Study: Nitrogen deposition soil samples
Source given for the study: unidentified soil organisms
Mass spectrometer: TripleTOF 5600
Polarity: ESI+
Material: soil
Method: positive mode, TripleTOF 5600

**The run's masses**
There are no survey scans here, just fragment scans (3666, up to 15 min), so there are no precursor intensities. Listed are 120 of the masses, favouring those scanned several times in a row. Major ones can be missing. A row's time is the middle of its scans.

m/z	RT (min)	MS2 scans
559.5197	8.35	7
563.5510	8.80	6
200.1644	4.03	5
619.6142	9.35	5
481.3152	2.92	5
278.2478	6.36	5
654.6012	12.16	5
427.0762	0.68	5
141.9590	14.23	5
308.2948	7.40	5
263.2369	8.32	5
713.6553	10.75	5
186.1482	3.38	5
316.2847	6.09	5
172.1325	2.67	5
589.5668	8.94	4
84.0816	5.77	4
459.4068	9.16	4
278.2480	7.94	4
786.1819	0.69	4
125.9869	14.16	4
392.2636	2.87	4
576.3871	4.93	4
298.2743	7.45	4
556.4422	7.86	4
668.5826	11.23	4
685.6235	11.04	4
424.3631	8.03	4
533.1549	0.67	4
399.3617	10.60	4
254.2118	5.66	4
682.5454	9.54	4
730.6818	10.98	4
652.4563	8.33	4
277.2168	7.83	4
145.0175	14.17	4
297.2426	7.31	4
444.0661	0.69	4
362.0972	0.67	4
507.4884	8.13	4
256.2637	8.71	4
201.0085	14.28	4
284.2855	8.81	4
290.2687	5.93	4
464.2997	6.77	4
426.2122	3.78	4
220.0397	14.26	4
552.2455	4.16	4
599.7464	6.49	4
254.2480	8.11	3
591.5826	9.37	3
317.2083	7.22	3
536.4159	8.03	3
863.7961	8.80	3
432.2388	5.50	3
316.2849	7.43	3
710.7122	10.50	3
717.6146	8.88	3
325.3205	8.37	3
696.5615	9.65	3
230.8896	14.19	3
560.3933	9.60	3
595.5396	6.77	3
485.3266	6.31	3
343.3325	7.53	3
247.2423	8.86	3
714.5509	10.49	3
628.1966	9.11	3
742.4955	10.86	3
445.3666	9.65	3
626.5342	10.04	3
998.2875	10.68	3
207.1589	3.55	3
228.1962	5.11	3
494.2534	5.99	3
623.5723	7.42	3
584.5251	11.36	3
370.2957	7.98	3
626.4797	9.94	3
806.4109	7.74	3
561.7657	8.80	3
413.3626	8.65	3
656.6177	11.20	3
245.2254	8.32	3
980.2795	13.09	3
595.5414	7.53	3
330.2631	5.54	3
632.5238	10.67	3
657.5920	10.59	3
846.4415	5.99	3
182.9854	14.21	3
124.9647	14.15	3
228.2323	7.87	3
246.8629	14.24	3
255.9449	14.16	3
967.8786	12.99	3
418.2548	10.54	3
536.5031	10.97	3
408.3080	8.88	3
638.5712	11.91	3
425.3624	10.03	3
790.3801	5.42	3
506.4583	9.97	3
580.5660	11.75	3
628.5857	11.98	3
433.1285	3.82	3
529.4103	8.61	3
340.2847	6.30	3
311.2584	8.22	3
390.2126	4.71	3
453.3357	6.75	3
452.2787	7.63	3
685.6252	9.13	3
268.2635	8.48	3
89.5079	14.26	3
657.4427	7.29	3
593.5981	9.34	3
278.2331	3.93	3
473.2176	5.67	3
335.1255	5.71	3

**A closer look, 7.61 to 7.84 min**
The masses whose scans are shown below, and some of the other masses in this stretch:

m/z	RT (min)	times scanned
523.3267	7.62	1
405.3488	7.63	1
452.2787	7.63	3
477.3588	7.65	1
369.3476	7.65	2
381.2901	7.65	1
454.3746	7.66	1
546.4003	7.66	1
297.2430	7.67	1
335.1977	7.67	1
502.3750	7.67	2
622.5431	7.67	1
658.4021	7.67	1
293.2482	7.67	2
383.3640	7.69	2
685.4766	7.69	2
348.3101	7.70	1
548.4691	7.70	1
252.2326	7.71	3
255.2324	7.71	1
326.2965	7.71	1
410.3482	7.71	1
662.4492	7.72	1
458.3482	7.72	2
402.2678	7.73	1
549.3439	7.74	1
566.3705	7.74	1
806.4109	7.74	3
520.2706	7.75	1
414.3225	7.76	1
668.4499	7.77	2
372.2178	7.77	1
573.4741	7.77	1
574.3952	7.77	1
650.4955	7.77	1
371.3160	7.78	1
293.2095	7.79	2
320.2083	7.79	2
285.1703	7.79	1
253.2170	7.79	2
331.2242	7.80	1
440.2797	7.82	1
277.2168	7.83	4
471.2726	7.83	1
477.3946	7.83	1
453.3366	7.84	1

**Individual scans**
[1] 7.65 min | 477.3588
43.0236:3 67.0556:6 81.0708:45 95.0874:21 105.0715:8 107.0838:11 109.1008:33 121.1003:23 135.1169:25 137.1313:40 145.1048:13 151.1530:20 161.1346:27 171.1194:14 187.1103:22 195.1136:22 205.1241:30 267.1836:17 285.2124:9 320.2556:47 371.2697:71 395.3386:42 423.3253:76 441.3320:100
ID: Best ion formula, uncertain: C29H49O5+.

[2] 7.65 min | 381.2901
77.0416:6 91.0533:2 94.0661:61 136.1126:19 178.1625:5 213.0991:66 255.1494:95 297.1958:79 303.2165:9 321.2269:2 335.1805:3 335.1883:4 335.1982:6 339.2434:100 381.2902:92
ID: [M+H]+ of C25H36N2O; a weak lead is 1,3-bis[2,6-di(propan-2-yl)phenyl]urea, CC(C)c1cccc(C(C)C)c1NC(=O)Nc1c(C(C)C)cccc1C(C)C or something close to it. Estimated probability 0.52. Class: Benzene and substituted derivatives.
Chance of each structure for C25H36N2O [M+H]+: 1,3-bis[2,6-di(propan-2-yl)phenyl]urea, CC(C)c1cccc(C(C)C)c1NC(=O)Nc1c(C(C)C)cccc1C(C)C: 0.37 | other: 0.63
Annotated peaks: m/z 94.0661 C6H8N+ | m/z 136.1126 C9H14N+ | m/z 255.1494 C16H19N2O+ (C9H18 lost) | m/z 297.1958 C19H25N2O+ (C6H12 lost) | m/z 339.2434 C22H31N2O+ (C3H6 lost) | m/z 381.2902 precursor

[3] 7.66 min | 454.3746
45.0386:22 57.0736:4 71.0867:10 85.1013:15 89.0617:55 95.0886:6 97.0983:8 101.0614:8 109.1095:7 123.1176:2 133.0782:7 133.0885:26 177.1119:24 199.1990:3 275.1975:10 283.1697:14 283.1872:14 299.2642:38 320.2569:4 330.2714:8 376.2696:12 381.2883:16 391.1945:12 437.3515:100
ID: Best ion formula, uncertain: C23H52NO7+.

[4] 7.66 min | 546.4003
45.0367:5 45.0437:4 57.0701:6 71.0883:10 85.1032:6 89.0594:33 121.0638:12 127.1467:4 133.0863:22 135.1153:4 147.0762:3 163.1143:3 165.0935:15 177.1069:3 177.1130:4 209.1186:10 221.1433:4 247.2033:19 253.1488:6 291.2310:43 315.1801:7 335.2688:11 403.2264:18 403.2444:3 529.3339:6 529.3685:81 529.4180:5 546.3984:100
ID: Ion formula C29H56NO8+; adduct and structure open. A better scan would help confirm this.

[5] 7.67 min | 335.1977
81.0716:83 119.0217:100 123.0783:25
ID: Ion formula C18H32KO3+; adduct and structure open. Another ion of the same compound would help confirm this.

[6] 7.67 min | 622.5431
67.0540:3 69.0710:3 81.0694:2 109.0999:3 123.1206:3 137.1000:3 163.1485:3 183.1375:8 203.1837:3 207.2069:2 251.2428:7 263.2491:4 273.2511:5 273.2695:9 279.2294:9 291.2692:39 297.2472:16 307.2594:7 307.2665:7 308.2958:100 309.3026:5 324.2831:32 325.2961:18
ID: Best ion formula, uncertain: C38H72NO5+. Estimated probability 0.77.
Annotated peaks: m/z 183.1375 C11H19O2+ | m/z 291.2692 C20H35O+ | m/z 297.2472 C21H31N+• | m/z 308.2958 C20H38NO+ | m/z 324.2831 C24H36+•

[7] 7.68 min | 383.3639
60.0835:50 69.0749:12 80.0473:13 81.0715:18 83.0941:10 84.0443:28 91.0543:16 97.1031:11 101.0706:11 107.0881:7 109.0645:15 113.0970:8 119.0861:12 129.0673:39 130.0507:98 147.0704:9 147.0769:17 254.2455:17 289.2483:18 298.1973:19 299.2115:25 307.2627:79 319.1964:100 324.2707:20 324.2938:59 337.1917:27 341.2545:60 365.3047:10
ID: Small ions: 130.0507 C5H8NO3+, 119.0861 C9H11+, 113.0970 C7H13O+, 101.0706 C4H9N2O+, 91.0543 C7H7+, 84.0443 C4H6NO+. Commonly read as 91.0543 (benzyl or tropylium), 84.0443 (glutamate or glutamine fragment), though other structures fit.

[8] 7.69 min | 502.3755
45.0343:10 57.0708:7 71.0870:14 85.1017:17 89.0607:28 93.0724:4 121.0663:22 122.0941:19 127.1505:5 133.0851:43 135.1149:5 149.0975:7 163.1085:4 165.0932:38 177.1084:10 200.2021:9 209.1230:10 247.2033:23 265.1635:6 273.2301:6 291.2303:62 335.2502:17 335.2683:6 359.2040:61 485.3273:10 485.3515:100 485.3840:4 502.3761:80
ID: Best ion formula, uncertain: C27H52NO7+. A better scan would help confirm this.

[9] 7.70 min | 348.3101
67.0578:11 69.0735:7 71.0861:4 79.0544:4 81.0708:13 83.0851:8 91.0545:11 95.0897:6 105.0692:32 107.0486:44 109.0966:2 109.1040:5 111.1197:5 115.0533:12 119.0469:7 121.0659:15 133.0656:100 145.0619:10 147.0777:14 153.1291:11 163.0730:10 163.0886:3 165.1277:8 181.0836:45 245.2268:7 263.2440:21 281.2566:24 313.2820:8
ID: Best ion formula, uncertain: C19H42NO4+. Another ion of the same compound would help confirm this.

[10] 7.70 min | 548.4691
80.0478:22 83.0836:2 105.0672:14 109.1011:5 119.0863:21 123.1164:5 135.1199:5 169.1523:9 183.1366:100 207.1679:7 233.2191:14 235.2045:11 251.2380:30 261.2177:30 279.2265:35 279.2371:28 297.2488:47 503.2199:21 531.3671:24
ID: Small ions: 123.1164 C9H15+, 119.0863 C9H11+.

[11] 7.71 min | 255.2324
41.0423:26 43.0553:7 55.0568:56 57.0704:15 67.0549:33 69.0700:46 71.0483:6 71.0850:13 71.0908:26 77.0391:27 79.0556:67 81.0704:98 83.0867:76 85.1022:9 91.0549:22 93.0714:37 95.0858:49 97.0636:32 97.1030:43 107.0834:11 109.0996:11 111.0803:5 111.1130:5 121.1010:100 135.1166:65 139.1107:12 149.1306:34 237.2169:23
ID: Best ion formula, uncertain: C16H31O2+. Another ion of the same compound would help confirm this. Estimated probability 0.76.
Annotated peaks: m/z 43.0553 C3H7+ | m/z 57.0704 C4H9+ (C12H22O2 lost) | m/z 67.0549 C5H7+ (C11H24O2 lost) | m/z 69.0700 C5H9+ (C11H22O2 lost) | m/z 71.0483 C4H7O+ (C12H24O lost) | m/z 71.0850 C5H11+ (C11H20O2 lost) | m/z 77.0391 C6H5+ | m/z 81.0704 C6H9+ (C10H22O2 lost) | m/z 83.0867 C6H11+ (C10H20O2 lost) | m/z 85.1022 C6H13+ (C10H18O2 lost) | m/z 91.0549 C7H7+ | m/z 95.0858 C7H11+ (C9H20O2 lost) | m/z 97.0636 C6H9O+ (C10H22O lost) | m/z 111.0803 C7H11O+ (C9H20O lost) | m/z 121.1010 C9H13+ | m/z 135.1166 C10H15+ | m/z 139.1107 C9H15O+ (C7H16O lost)

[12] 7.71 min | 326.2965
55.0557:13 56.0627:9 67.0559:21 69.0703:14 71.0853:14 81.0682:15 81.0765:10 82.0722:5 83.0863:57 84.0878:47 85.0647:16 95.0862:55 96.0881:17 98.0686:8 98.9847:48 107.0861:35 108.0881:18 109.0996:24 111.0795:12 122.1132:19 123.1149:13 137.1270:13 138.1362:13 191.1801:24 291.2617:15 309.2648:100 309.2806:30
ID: Small ions: 107.0861 C8H11+, 95.0862 C7H11+, 83.0863 C6H11+, 71.0853 C5H11+, 69.0703 C5H9+.

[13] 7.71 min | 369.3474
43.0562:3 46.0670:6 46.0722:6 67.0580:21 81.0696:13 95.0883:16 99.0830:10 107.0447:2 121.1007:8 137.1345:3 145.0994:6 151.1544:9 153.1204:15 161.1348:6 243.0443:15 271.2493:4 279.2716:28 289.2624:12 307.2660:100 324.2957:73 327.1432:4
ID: Small ions: 121.1007 C9H13+, 81.0696 C6H9+.

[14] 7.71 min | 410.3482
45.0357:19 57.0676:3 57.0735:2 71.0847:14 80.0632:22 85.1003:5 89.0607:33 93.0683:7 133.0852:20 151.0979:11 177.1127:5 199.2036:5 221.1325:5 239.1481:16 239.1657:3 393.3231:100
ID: [M+NH4]+ of C21H44O6; a weak lead is 2-[2-[2-[2-(2-undecoxyethoxy)ethoxy]ethoxy]ethoxy]ethanol, CCCCCCCCCCCOCCOCCOCCOCCOCCO or something close to it. Estimated probability 0.52. Class: Organooxygen compounds.
Annotated peaks: m/z 71.0847 C5H11+ | m/z 85.1003 C6H13+ | m/z 151.0979 C9H13NO+• | m/z 239.1481 C10H23O6+ (C11H25N lost) | m/z 393.3231 C21H45O6+ (NH3 lost)

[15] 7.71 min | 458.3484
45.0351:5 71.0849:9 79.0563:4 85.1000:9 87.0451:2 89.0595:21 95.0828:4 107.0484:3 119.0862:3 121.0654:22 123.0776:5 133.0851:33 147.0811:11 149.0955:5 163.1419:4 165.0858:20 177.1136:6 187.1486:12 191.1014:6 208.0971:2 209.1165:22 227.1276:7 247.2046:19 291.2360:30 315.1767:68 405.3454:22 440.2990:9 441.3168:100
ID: Ion formula C25H48NO6+; adduct and structure open.

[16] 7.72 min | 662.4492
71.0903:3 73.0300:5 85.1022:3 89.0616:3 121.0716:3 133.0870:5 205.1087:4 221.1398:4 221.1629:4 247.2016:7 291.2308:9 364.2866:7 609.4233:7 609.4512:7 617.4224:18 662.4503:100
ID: Best ion formula, uncertain: C34H64NO11+. The call may need more than this one scan. Estimated probability 0.61.
Annotated peaks: m/z 85.1022 C6H13+ | m/z 133.0870 C6H13O3+ | m/z 205.1087 C9H17O5+ | m/z 221.1398 C10H21O5+ | m/z 291.2308 C19H31O2+ | m/z 364.2866 C22H38NO3+ | m/z 609.4233 C31H61O11+ (C3H3N lost) | m/z 617.4224 C33H61O10+ (CH3NO lost) | m/z 662.4503 precursor

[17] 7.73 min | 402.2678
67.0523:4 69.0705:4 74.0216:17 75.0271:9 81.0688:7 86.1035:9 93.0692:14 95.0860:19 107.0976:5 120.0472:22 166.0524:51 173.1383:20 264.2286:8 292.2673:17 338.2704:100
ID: Ion C21H40NO4S+, likely [M+H]+ of C21H39NO4S; structure open. Estimated probability 0.92. Class: Carboxylic acids and derivatives.
Annotated peaks: m/z 69.0705 C5H9+ | m/z 75.0271 C3H7S+ | m/z 81.0688 C6H9+ | m/z 93.0692 C7H9+ | m/z 95.0860 C7H11+ | m/z 120.0472 C4H10NOS+ | m/z 166.0524 C5H12NO3S+ | m/z 338.2704 C20H36NO3+ (CH4OS lost)

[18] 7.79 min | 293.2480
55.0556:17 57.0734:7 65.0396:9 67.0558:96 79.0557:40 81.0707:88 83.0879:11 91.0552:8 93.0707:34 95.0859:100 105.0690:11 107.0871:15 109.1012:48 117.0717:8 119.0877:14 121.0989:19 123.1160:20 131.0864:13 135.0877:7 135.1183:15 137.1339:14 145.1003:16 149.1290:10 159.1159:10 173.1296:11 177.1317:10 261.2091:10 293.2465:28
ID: Ion formula C19H33O2+; adduct and structure open. Estimated probability 1.00. Class: Fatty Acyls.
Annotated peaks: m/z 65.0396 C5H5+ | m/z 81.0707 C6H9+ | m/z 91.0552 C7H7+ | m/z 93.0707 C7H9+ | m/z 95.0859 C7H11+ (C12H22O2 lost) | m/z 105.0690 C8H9+ (C11H24O2 lost) | m/z 109.1012 C8H13+ (C11H20O2 lost) | m/z 123.1160 C9H15+ (C10H18O2 lost) | m/z 131.0864 C10H11+ | m/z 145.1003 C11H13+ | m/z 159.1159 C12H15+ | m/z 293.2465 precursor

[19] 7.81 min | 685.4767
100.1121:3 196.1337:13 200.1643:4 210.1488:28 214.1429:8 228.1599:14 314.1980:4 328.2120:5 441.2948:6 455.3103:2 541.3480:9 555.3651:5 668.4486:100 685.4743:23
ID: [M+NH4]+ of C35H61N3O9; a weak lead is CCC(C)C1C(=O)OC(C(C)C)C(=O)N(C)C(CC(C)C)C(=O)OC(C(C)C)C(=O)N(C)C(C(C)C)C(=O)OC(C(C)C)C(=O)N1C or something close to it. Estimated probability 0.52. Class: Peptidomimetics.
Chance of each structure for C35H61N3O9 [M+NH4]+: Enniatin A1, CCC(C)C1C(=O)OC(C(C)C)C(=O)N(C)C(C(C)CC)C(=O)OC(C(C)C)C(=O)N(C)C(C(C)C)C(=O)OC(C(C)C)C(=O)N1C: 0.07 | CCC(C)C1C(=O)OC(C(C)C)C(=O)N(C)C(CC(C)C)C(=O)OC(C(C)C)C(=O)N(C)C(C(C)C)C(=O)OC(C(C)C)C(=O)N1C: 0.07 | CCC(C)C1OC(=O)C(C(C)C)N(C)C(=O)C(C(C)C)OC(=O)C(CC(C)C)N(C)C(=O)C(C(C)C)OC(=O)C(C(C)C)N(C)C1=O: 0.05 | CCC(C)C1OC(=O)C(C(C)C)N(C)C(=O)C(C(C)C)OC(=O)C(C(C)C)N(C)C(=O)C(C(C)C)OC(=O)C(CC(C)C)N(C)C1=O: 0.05 | other: 0.76
Annotated peaks: m/z 196.1337 C11H18NO2+ | m/z 210.1488 C12H20NO2+ | m/z 214.1429 C11H20NO3+ | m/z 228.1599 C12H22NO3+ | m/z 314.1980 C16H28NO5+ | m/z 328.2120 C17H30NO5+ | m/z 541.3480 C28H49N2O8+ (C7H16N2O lost) | m/z 668.4486 C35H62N3O9+ (NH3 lost) | m/z 685.4743 precursor

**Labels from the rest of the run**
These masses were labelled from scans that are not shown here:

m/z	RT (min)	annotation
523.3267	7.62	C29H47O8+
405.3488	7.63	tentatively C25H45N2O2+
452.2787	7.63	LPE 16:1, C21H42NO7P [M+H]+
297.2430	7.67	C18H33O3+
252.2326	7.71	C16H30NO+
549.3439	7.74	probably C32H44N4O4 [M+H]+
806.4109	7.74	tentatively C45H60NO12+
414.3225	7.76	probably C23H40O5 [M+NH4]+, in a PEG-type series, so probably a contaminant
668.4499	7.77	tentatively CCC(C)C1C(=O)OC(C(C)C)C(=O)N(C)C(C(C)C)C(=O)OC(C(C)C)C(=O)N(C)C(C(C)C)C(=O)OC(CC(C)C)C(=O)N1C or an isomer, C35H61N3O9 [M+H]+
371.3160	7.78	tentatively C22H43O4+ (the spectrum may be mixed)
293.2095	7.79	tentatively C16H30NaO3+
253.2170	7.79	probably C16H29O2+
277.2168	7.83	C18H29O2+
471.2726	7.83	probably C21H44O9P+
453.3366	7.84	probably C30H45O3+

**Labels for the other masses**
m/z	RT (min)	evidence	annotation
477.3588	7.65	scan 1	tentatively C29H49O5+
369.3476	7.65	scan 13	unassigned
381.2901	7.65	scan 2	tentatively 1,3-bis[2,6-di(propan-2-yl)phenyl]urea or an isomer, C25H36N2O [M+H]+, usually a lab contaminant
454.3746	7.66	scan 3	tentatively C23H52NO7+
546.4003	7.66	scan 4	probably C29H56NO8+, in a PEG-type series, so probably a contaminant
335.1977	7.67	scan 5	probably C18H32KO3+
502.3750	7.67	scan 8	tentatively C27H52NO7+, in a PEG-type series, so probably a contaminant
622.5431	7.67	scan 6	tentatively C38H72NO5+
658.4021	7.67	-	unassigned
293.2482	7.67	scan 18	C19H33O2+
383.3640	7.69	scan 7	unassigned
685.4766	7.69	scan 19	tentatively CCC(C)C1C(=O)OC(C(C)C)C(=O)N(C)C(CC(C)C)C(=O)OC(C(C)C)C(=O)N(C)C(C(C)C)C(=O)OC(C(C)C)C(=O)N1C or an isomer, C35H61N3O9 [M+NH4]+
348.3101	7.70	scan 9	tentatively C19H42NO4+
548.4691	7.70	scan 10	unassigned
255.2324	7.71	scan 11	tentatively C16H31O2+
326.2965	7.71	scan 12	unassigned
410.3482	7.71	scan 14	tentatively 2-[2-[2-[2-(2-undecoxyethoxy)ethoxy]ethoxy]ethoxy]ethanol or an isomer, C21H44O6 [M+NH4]+, usually a lab contaminant
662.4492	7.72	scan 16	tentatively C34H64NO11+
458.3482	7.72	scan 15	probably C25H48NO6+, in a PEG-type series, so probably a contaminant
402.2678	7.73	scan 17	probably C21H39NO4S [M+H]+
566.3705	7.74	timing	probably [M+NH4]+ of the molecule that gives 549.3439 (C32H44N4O4)
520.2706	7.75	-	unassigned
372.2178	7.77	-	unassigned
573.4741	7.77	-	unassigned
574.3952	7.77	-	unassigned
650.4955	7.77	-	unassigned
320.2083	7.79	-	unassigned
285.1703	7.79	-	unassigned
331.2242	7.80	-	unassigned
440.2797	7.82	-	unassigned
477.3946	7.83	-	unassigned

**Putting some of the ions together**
- At 7.74 min, 2 masses probably come from one molecule, C32H44N4O4: 549.3439 [M+H]+ and 566.3705 [M+NH4]+.